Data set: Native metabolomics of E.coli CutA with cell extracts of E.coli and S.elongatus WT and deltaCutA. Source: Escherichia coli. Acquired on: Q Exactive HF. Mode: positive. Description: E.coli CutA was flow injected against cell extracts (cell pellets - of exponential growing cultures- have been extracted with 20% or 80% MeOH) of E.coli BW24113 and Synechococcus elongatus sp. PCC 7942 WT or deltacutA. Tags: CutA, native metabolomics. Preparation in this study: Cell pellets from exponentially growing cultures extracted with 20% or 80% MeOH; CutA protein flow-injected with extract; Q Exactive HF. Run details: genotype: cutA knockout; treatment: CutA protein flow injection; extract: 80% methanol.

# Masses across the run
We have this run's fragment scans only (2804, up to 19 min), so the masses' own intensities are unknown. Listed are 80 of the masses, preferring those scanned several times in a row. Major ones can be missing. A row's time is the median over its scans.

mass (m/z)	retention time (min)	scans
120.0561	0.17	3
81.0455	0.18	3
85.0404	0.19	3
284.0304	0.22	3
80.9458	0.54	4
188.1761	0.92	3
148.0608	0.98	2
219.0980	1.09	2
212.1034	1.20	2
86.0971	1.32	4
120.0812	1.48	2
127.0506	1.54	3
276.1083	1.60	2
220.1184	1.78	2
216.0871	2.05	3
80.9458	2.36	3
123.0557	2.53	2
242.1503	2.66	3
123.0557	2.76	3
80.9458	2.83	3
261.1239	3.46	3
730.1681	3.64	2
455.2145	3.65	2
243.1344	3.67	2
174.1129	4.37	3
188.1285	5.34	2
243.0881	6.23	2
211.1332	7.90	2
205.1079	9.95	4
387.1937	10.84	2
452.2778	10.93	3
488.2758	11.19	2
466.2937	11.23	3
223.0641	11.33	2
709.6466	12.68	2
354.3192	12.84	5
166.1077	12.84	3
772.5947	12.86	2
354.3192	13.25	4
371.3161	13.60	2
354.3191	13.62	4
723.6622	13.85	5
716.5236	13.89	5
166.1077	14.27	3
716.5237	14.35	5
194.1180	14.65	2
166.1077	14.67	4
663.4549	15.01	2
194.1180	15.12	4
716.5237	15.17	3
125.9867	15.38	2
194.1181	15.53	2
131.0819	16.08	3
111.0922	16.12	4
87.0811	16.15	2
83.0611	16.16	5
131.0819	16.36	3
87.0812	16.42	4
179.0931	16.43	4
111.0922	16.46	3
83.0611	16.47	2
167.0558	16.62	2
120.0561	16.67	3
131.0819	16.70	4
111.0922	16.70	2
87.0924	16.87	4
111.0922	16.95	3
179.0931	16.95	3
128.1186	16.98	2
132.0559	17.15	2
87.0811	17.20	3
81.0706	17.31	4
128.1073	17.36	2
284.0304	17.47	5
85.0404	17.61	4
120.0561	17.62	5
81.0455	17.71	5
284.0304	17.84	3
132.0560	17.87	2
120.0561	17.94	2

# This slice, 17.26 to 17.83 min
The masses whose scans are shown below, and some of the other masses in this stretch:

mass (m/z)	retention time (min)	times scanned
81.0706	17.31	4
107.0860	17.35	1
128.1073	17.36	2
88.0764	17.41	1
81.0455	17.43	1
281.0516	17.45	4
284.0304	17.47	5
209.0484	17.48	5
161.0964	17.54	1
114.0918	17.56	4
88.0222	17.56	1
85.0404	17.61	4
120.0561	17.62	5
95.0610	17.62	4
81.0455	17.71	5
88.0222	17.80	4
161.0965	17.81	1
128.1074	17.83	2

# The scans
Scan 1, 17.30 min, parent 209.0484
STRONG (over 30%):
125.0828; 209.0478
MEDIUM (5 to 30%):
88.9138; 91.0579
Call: Reads as siloxane background ion. A better scan would help confirm this.

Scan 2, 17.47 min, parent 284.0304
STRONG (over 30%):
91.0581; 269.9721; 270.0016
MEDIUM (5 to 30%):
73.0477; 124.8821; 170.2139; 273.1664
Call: Reads as inorganic or metal-containing ion. A better scan would help confirm this.

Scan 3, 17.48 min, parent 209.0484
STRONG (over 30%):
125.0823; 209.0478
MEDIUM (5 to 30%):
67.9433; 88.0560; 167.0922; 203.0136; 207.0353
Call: Reads as siloxane background ion. A better scan would help confirm this.

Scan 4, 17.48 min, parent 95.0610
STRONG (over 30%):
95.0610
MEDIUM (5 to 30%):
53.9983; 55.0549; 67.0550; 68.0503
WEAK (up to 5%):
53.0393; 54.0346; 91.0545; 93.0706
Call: Ion C5H7N2+, likely [M+H]+ of C5H6N2; structure open.

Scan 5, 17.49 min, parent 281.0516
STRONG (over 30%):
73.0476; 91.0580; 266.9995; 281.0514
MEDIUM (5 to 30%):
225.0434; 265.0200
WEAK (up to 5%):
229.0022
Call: Reads as siloxane background ion.

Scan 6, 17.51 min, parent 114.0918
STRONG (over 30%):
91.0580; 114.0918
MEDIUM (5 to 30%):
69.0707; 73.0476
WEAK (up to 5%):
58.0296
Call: Composition C6H12NO+; not identified further.

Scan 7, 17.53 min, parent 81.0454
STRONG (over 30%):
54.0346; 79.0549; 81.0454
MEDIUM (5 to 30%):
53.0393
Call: Losses from the precursor: HCN to 54.0346.

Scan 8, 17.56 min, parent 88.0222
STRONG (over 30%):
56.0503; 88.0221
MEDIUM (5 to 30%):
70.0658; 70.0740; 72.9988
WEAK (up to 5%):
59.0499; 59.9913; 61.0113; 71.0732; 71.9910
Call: Ion C3H6NS+, likely [M+H]+ of C3H5NS; structure open.
Structure candidates for C3H5NS [M+H]+, most likely first:
  Ethyl isothiocyanate, CCN=C=S, p=16%
  other, p=84%
Assigned peaks:
  88.0221: precursor
  71.9910: C2H2NS+ loss of CH4
  61.0113: C2H5S+ loss of HCN
  59.9913: CH2NS+ loss of C2H4
  56.0503: C3H6N+ loss of S

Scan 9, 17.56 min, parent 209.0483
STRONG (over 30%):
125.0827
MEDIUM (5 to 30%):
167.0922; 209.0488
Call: Reads as siloxane background ion. A better scan would help confirm this.

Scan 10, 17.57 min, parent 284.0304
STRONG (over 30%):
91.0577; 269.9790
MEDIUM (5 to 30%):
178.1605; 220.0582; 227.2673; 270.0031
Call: Reads as inorganic or metal-containing ion. A better scan would help confirm this.

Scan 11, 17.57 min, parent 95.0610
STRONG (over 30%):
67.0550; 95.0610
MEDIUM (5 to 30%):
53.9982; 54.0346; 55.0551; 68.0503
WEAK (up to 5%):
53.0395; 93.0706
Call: Ion C5H7N2+, likely [M+H]+ of C5H6N2; structure open.

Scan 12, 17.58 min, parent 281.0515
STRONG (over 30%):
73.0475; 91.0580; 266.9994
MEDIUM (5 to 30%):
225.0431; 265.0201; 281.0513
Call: Reads as siloxane background ion.

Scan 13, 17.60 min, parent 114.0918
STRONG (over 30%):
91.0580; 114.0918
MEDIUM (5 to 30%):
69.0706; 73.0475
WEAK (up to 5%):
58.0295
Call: Composition C6H12NO+; not identified further.

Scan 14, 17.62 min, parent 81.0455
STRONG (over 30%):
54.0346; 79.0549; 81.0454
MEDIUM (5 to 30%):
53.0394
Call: Ion C4H5N2+, likely [M+H]+ of C4H4N2; structure open.
Structure candidates for C4H4N2 [M+H]+, most likely first:
  Pyrazine, c1cnccn1, p=22%
  Pyrimidine, c1cncnc1, p=16%
  Pyridazine, c1ccnnc1, p=5%
  other, p=57%
Assigned peaks:
  81.0454: precursor
  54.0346: C3H4N+ loss of HCN

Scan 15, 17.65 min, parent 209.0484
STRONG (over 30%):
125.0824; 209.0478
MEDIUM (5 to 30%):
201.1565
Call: Reads as siloxane background ion. A better scan would help confirm this.

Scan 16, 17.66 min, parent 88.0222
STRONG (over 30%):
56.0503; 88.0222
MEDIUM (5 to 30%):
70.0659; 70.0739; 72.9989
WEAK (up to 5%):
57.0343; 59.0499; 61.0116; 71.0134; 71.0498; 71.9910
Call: Ion C3H6NS+, likely [M+H]+ of C3H5NS; structure open.
Structure candidates for C3H5NS [M+H]+, most likely first:
  Ethyl isothiocyanate, CCN=C=S, p=16%
  other, p=84%
Assigned peaks:
  88.0222: precursor
  71.9910: C2H2NS+ loss of CH4
  61.0116: C2H5S+ loss of HCN
  56.0503: C3H6N+ loss of S

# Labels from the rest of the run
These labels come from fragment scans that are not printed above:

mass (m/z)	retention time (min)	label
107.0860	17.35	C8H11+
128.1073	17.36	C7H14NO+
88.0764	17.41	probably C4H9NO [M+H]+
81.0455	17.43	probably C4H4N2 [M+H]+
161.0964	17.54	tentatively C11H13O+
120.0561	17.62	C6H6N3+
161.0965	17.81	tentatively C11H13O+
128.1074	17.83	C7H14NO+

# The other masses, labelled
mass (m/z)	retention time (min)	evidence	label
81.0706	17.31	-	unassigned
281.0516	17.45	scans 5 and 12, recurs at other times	probably a siloxane background ion (perhaps background, or a peak's tail)
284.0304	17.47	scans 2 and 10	probably an inorganic or metal-containing ion
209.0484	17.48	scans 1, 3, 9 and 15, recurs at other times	probably a siloxane background ion (perhaps background, or a peak's tail)
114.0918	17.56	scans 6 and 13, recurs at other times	probably C6H12NO+ (perhaps background, or a peak's tail)
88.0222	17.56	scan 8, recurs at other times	probably C3H5NS [M+H]+ (perhaps background, or a peak's tail)
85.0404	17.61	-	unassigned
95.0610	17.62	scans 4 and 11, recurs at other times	probably C5H6N2 [M+H]+ (perhaps background, or a peak's tail)
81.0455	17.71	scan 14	probably C4H4N2 [M+H]+
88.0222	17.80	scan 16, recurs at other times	probably C3H5NS [M+H]+ (perhaps background, or a peak's tail)